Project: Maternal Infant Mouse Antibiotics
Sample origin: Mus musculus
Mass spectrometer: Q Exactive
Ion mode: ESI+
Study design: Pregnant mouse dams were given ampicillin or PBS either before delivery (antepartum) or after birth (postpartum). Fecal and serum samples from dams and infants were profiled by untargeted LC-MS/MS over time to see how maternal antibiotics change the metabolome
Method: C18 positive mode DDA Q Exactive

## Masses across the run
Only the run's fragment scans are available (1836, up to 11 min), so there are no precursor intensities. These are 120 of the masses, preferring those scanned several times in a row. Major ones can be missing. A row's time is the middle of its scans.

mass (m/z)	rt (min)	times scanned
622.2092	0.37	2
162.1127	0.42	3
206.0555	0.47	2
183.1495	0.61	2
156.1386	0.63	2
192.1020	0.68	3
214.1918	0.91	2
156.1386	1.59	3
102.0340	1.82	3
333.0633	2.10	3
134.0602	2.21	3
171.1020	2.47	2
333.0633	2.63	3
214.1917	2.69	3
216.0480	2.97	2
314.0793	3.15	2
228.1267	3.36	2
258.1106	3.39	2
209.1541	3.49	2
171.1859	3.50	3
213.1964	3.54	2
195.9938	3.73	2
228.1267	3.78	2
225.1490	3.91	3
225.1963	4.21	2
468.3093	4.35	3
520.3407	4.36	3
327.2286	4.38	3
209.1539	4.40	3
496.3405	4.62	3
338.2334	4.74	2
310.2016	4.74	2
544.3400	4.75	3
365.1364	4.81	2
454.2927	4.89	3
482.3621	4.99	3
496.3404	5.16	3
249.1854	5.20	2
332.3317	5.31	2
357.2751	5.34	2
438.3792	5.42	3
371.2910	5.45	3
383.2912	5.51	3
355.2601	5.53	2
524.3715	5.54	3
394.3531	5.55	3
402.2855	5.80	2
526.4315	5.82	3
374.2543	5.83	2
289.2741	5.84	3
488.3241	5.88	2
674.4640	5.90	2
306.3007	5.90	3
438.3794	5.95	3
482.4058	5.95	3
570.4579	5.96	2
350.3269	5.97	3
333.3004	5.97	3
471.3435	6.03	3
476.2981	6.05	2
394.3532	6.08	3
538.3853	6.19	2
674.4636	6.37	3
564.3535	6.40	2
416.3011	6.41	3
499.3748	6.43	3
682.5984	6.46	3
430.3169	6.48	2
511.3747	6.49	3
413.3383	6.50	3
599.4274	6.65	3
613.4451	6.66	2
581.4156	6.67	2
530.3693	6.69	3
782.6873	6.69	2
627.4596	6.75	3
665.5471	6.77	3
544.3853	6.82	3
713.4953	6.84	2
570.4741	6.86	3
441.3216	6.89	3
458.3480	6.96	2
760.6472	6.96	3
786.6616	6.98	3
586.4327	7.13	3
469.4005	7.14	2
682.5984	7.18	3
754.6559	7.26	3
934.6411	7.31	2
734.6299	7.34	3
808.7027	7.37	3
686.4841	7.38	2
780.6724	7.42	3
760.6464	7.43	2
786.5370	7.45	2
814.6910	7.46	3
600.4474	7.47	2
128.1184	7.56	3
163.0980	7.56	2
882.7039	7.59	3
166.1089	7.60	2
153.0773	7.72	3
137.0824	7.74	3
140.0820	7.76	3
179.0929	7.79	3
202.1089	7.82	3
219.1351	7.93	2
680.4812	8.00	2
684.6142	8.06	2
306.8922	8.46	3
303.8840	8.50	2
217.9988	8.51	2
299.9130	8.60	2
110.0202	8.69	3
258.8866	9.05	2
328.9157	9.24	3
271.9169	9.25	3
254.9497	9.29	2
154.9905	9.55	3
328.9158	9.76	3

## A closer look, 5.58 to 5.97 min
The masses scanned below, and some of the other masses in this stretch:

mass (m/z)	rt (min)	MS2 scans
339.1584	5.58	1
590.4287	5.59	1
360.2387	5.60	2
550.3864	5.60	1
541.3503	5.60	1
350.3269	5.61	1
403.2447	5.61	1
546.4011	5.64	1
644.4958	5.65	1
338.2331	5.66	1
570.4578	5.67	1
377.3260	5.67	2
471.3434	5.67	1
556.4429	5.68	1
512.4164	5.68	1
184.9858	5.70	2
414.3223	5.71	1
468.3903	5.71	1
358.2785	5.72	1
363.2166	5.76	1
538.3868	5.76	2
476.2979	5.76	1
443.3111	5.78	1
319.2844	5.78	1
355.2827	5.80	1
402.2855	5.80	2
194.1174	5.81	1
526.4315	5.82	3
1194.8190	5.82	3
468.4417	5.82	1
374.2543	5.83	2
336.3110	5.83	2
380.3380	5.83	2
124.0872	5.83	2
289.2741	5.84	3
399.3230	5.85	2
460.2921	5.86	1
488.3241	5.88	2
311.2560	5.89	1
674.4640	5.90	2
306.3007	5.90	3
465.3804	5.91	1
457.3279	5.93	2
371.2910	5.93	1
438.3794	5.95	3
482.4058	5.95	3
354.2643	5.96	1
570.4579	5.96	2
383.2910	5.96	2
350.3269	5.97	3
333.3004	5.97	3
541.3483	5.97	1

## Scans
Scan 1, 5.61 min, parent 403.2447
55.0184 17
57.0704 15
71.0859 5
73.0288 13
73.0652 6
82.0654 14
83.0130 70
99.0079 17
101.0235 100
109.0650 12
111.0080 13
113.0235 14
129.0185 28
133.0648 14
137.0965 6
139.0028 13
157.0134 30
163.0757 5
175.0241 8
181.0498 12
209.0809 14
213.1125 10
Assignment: Low-mass fragments fit 157.0134 C6H5O5+, 129.0185 C5H5O4+, 101.0235 C4H5O3+, 99.0079 C4H3O3+, 83.0130 C4H3O2+. Formula: undetermined. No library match.

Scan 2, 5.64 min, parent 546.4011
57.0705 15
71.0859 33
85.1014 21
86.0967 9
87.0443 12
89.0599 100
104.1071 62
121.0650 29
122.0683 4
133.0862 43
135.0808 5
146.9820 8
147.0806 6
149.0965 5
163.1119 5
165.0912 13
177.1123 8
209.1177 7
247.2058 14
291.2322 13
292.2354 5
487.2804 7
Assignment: Ion formula probably C29H56NO8+. (p = 0.76)

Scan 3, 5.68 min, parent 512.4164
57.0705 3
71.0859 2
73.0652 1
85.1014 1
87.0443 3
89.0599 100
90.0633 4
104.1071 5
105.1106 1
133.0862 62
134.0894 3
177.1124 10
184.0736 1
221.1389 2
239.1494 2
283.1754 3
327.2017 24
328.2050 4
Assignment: Assigned product ions: 133.0862 C6H13O3+, 89.0599 C4H9O2+. Likely formula C26H54O8 ([M+NH4]+, ion C26H58NO8+). (p = 0.96)

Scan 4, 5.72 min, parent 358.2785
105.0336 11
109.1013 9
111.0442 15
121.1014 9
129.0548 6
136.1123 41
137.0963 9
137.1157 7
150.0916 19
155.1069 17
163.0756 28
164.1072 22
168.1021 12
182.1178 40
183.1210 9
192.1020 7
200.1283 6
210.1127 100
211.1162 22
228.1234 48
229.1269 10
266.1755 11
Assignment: Low-mass fragments fit 155.1069 C9H15O2+, 150.0916 C9H12NO+, 136.1123 C9H14N+, 111.0442 C6H7O2+, 109.1013 C8H13+. Formula: undetermined. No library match.

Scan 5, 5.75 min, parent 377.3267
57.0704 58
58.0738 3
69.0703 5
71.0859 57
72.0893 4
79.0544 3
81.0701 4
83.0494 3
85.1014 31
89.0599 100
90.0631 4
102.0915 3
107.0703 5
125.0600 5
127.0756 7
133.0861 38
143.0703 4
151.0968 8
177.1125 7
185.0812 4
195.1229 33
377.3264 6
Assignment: [M+H]+ of C21H44O5; a weak lead is 2-[2-[2-(2-tridecoxyethoxy)ethoxy]ethoxy]ethanol, CCCCCCCCCCCCCOCCOCCOCCOCCO or something close to it. (p = 0.57) Class: Organooxygen compounds.

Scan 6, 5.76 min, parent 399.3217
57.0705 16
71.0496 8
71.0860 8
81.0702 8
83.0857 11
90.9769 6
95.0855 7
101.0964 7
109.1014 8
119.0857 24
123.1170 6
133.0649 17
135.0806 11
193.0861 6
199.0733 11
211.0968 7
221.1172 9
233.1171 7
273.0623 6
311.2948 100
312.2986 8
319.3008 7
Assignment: Ion formula probably C22H43N2O4+. This spectrum alone may not be enough to confirm it. (p = 0.56)

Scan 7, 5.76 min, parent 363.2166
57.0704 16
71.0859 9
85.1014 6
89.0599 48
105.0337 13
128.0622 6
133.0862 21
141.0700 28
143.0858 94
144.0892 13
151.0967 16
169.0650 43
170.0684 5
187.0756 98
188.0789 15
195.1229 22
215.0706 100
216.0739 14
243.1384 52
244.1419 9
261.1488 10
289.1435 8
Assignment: Likely formula C21H30O5 ([M+H]+, ion C21H31O5+). (p = 0.93)

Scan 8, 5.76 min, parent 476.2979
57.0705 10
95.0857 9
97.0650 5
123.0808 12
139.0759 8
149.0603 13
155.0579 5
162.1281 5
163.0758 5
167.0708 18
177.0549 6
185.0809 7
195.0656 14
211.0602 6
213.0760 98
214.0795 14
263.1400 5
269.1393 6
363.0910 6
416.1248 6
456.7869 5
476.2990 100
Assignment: Low-mass fragments fit 167.0708 C9H11O3+, 162.1281 C11H16N+, 139.0759 C8H11O2+, 123.0808 C8H11O+, 95.0857 C7H11+. Formula: undetermined. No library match.

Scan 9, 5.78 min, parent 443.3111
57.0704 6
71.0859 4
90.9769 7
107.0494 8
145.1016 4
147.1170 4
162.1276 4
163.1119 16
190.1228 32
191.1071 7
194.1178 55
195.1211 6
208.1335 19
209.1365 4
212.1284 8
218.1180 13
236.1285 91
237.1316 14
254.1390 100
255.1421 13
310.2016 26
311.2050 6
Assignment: Low-mass fragments fit 163.1119 C11H15O+, 107.0494 C7H7O+, 57.0704 C4H9+. Tentative formulas, best first: C23H43N2O6+ 0.10. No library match.

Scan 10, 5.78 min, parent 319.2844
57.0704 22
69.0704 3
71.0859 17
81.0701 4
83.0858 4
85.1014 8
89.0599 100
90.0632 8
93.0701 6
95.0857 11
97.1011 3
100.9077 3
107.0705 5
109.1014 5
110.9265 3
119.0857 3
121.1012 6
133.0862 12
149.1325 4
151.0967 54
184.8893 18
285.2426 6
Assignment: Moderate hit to Triethylene Glycol Monododecyl Ether, C(C)CCCCCCCCCCOCCOCCOCCO; C18H38O4 as [M+H]+. The formula is firmer than the structure. Chain, branch and double-bond positions are not determined.

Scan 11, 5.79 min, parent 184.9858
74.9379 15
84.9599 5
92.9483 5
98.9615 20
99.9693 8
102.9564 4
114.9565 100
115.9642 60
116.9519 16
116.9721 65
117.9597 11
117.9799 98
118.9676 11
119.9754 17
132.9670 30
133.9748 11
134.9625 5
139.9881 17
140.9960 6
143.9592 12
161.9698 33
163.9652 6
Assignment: Reads as inorganic or metal-containing ion. (p = 0.80)

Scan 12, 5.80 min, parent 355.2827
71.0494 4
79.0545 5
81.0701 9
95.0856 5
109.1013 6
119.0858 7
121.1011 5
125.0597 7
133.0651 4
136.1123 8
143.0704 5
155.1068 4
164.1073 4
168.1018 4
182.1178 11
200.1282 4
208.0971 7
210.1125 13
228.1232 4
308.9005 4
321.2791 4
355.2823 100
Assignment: Ion formula C19H40NaO4+; adduct and structure open. This ion alone may not settle the call.

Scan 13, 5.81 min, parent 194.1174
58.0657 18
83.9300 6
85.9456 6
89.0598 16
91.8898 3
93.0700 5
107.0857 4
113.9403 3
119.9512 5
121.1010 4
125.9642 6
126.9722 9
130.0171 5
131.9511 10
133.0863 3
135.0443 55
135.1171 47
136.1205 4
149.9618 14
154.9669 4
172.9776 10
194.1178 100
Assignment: Neutral losses: C3H9N to 135.0443. Ion formula probably C11H16NO2+. (p = 0.80)

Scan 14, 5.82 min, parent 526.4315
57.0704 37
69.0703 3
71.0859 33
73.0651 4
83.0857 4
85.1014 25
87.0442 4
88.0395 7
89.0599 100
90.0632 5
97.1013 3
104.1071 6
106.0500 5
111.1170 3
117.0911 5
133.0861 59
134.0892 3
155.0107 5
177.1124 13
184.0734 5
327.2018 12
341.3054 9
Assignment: [M+NH4]+ of C27H56O8; a weak lead is CCCCCCCCCCCCCOCCOCCOCCOCCOCCOCCOCCO or something close to it. (p = 0.67) Class: Organooxygen compounds.

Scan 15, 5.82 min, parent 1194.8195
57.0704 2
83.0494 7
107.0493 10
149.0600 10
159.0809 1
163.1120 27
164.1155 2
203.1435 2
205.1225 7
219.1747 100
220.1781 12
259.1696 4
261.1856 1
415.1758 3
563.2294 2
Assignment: [M+NH4]+ of C73H108O12; best candidate, uncertain: Antioxidant 1010, CC(C)(C)c1cc(CCC(=O)OCC(COC(=O)CCc2cc(C(C)(C)C)c(O)c(C(C)(C)C)c2)(COC(=O)CCc2cc(C(C)(C)C)c(O)c(C(C)(C)C)c2)COC(=O)CCc2cc(C(C)(C)C)c(O)c(C(C)(C)C)c2)cc(C(C)(C)C)c1O. (p = 0.56).
Structure candidates for C73H108O12 [M+NH4]+, most likely first:
- Antioxidant 1010, CC(C)(C)c1cc(CCC(=O)OCC(COC(=O)CCc2cc(C(C)(C)C)c(O)c(C(C)(C)C)c2)(COC(=O)CCc2cc(C(C)(C)C)c(O)c(C(C)(C)C)c2)COC(=O)CCc2cc(C(C)(C)C)c(O)c(C(C)(C)C)c2)cc(C(C)(C)C)c1O 0.56
- none of these 0.44

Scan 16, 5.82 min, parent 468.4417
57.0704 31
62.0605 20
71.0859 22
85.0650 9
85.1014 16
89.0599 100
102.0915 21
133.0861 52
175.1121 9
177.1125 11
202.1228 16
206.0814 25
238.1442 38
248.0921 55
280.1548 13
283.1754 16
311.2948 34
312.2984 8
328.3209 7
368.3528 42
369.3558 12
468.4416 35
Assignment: Assigned product ions: 368.3528 C23H46NO2+, 311.2948 C20H39O2+, 102.0915 C5H12NO+, 71.0859 C5H11+, 62.0605 C2H8NO+, 57.0704 C4H9+. Ion formula probably C29H58NO3+. (p = 0.87).
Structure candidates for C29H57NO3 [M+H]+, most likely first:
- CCCCCCCCCCCCCCCCCC(=O)OCCN1C(C)(C)CC(O)CC1(C)C 0.35
- none of these 0.65

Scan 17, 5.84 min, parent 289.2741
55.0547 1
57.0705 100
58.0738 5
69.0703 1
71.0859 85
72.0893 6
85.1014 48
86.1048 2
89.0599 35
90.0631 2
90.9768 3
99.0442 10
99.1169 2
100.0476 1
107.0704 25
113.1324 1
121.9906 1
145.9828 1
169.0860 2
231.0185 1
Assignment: Fragment formulas: 107.0704 C4H11O3+, 85.1014 C6H13+, 71.0859 C5H11+, 57.0705 C4H9+. Likely formula C17H36O3 ([M+H]+, ion C17H37O3+). (p = 0.99). Class: Organooxygen compounds.
Structure candidates for C17H36O3 [M+H]+, most likely first:
- 2-(2-tridecoxyethoxy)ethanol, CCCCCCCCCCCCCOCCOCCO 0.27
- none of these 0.73

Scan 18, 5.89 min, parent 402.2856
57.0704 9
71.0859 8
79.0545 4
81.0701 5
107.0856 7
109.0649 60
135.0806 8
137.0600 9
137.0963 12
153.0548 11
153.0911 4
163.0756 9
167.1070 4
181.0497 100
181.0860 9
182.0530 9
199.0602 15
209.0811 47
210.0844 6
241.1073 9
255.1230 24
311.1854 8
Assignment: Likely formula C21H36O6 ([M+NH4]+, ion C21H40NO6+). This scan alone may not settle the call. (p = 0.90).
Structure candidates for C21H36O6 [M+NH4]+, most likely first:
- tributyl cyclohexane-1,2,4-tricarboxylate, CCCCOC(=O)C1CCC(C(=O)OCCCC)C(C(=O)OCCCC)C1 0.18
- tributyl cyclohexane-1,2,3-tricarboxylate, CCCCOC(=O)C1CCCC(C(=O)OCCCC)C1C(=O)OCCCC 0.11
- tributyl cyclohexane-1,3,5-tricarboxylate, CCCCOC(=O)C1CC(C(=O)OCCCC)CC(C(=O)OCCCC)C1 0.09
- tris(2-methylpropyl) cyclohexane-1,2,3-tricarboxylate, CC(C)COC(=O)C1CCCC(C(=O)OCC(C)C)C1C(=O)OCC(C)C 0.07
- tris(2-methylpropyl) cyclohexane-1,3,5-tricarboxylate, CC(C)COC(=O)C1CC(C(=O)OCC(C)C)CC(C(=O)OCC(C)C)C1 0.05
- none of these 0.50

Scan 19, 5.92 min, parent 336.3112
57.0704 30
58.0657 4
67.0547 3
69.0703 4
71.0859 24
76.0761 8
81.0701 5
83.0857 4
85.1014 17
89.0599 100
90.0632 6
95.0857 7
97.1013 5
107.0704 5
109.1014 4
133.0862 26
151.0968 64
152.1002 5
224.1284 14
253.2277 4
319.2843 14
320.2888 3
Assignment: Comes out with scan 10, and together they fit one molecule, C18H38O4, as [M+H]+ there and [M+NH4]+ here. Neutral losses: NH3 to 319.2843. Assigned product ions: 151.0968 C6H15O4+, 57.0704 C4H9+. Likely Triethylene Glycol Monododecyl Ether, CCCCCCCCCCCCOCCOCCOCCO or a close isomer (C18H38O4, [M+NH4]+). (p = 0.78)

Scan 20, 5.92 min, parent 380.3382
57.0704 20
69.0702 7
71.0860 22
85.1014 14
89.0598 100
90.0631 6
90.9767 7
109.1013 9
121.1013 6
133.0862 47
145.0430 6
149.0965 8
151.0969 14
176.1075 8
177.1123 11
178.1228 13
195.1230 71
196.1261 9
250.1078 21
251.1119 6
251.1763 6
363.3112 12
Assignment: Neutral losses: NH3 to 363.3112. [M+NH4]+ of C20H42O5; a weak lead is 3,6,9,12-Tetraoxatetracosan-1-ol, CCCCCCCCCCCCOCCOCCOCCOCCO or something close to it. (p = 0.66) Class: Organooxygen compounds.

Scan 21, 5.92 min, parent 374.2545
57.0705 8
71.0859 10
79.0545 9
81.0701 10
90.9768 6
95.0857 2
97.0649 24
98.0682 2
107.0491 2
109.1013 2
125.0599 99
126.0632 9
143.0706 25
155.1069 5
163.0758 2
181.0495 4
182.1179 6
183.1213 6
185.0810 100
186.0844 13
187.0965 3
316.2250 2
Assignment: Likely formula C19H32O6 ([M+NH4]+, ion C19H36NO6+). (p = 0.85)

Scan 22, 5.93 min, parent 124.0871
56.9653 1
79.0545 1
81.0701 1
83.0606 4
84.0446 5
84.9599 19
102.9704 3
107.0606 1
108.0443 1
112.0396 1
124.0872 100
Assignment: Ion formula probably C6H10N3+. This spectrum alone may not be enough to confirm it.

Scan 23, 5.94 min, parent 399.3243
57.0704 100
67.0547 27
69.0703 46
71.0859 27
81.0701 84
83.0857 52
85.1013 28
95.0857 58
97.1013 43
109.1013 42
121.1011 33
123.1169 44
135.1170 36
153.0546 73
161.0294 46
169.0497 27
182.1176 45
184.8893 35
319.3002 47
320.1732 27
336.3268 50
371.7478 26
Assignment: Low-mass fragments fit 153.0546 C8H9O3+, 95.0857 C7H11+, 83.0857 C6H11+, 81.0701 C6H9+, 57.0704 C4H9+. Formula: undetermined. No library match.

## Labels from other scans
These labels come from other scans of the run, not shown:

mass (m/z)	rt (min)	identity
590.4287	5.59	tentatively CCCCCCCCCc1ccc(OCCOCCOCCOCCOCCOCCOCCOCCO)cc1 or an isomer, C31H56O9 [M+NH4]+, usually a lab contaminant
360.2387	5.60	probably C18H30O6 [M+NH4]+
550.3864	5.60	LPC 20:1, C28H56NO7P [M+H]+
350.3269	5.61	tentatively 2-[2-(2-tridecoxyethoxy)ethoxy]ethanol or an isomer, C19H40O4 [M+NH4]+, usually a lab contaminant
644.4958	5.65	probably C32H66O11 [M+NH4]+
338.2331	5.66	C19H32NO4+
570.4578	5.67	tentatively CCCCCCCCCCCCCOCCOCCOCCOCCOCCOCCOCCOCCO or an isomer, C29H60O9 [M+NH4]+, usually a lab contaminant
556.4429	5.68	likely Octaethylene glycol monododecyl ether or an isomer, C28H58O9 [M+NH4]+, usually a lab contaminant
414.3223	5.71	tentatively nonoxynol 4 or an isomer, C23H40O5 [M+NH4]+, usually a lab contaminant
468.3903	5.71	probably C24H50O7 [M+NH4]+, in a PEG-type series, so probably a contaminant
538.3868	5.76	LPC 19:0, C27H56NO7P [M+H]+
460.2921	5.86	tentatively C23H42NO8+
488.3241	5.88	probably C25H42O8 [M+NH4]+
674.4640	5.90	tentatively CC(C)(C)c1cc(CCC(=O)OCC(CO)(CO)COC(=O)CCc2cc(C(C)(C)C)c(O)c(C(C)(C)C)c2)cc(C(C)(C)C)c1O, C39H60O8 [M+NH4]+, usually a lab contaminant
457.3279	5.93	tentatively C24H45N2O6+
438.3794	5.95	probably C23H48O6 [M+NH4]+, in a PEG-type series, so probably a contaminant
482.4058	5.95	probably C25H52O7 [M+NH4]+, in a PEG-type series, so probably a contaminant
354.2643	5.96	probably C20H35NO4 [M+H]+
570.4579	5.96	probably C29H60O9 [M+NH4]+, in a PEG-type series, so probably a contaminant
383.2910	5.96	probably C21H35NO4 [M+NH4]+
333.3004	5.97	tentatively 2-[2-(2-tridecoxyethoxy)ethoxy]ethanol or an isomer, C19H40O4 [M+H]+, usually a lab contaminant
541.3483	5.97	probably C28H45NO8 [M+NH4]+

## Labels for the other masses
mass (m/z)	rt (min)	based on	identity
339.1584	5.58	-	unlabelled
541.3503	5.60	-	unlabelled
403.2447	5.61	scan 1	unlabelled
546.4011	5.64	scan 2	tentatively C29H56NO8+
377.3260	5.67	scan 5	tentatively 2-[2-[2-(2-tridecoxyethoxy)ethoxy]ethoxy]ethanol or an isomer, C21H44O5 [M+H]+, usually a lab contaminant
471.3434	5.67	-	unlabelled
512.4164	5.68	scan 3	probably C26H54O8 [M+NH4]+, in a PEG-type series, so probably a contaminant
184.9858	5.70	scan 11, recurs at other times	probably an inorganic or metal-containing ion (perhaps background, or a peak's tail)
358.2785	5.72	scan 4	unlabelled
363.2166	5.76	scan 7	probably C21H30O5 [M+H]+
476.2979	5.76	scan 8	unlabelled
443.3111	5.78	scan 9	unlabelled
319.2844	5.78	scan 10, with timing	probably [M+H]+ of the molecule that gives 336.3110 (likely Triethylene Glycol Monododecyl Ether or an isomer), usually a lab contaminant
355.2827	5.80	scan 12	probably C19H40NaO4+
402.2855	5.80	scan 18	probably C21H36O6 [M+NH4]+
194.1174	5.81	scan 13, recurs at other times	tentatively C11H16NO2+ (perhaps background, or a peak's tail)
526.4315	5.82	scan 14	tentatively CCCCCCCCCCCCCOCCOCCOCCOCCOCCOCCOCCO or an isomer, C27H56O8 [M+NH4]+, usually a lab contaminant
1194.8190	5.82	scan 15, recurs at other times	tentatively Antioxidant 1010, C73H108O12 [M+NH4]+, usually a lab contaminant (perhaps background, or a peak's tail)
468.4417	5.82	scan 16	tentatively C29H58NO3+
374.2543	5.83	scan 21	probably C19H32O6 [M+NH4]+
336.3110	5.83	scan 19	likely Triethylene Glycol Monododecyl Ether or an isomer, C18H38O4 [M+NH4]+, usually a lab contaminant
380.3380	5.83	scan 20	tentatively 3,6,9,12-Tetraoxatetracosan-1-ol or an isomer, C20H42O5 [M+NH4]+, usually a lab contaminant
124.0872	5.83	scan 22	tentatively C6H10N3+
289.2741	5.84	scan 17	probably C17H36O3 [M+H]+
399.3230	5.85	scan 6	tentatively C22H43N2O4+
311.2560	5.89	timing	probably [M+Na]+ of the molecule that gives 289.2741 (C17H36O3)
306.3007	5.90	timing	probably [M+NH4]+ of the molecule that gives 289.2741 (C17H36O3)
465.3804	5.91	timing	probably [M+H]+ of the molecule that gives 482.4058 (C25H52O7), in a PEG-type series, so probably a contaminant
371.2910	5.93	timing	probably [M+NH4]+ of the molecule that gives 354.2643 (C20H35NO4)
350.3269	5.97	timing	probably [M+NH4]+ of the molecule that gives 333.3004 (tentatively 2-[2-(2-tridecoxyethoxy)ethoxy]ethanol or an isomer), usually a lab contaminant

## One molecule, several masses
- At 5.83 min, 2 masses probably come from one molecule, likely Triethylene Glycol Monododecyl Ether or an isomer (C18H38O4), usually a lab contaminant: 336.3110 [M+NH4]+ and 319.2844 [M+H]+.
- At 5.84 min, 3 masses probably come from one molecule, C17H36O3: 289.2741 [M+H]+, 311.2560 [M+Na]+ and 306.3007 [M+NH4]+.
- At 5.95 min, 2 masses probably come from one molecule, C25H52O7, in a PEG-type series, so probably a contaminant: 482.4058 [M+NH4]+ and 465.3804 [M+H]+.
- At 5.96 min, 2 masses probably come from one molecule, C20H35NO4: 354.2643 [M+H]+ and 371.2910 [M+NH4]+.
- At 5.97 min, 2 masses probably come from one molecule, tentatively 2-[2-(2-tridecoxyethoxy)ethoxy]ethanol or an isomer (C19H40O4), usually a lab contaminant: 333.3004 [M+H]+ and 350.3269 [M+NH4]+.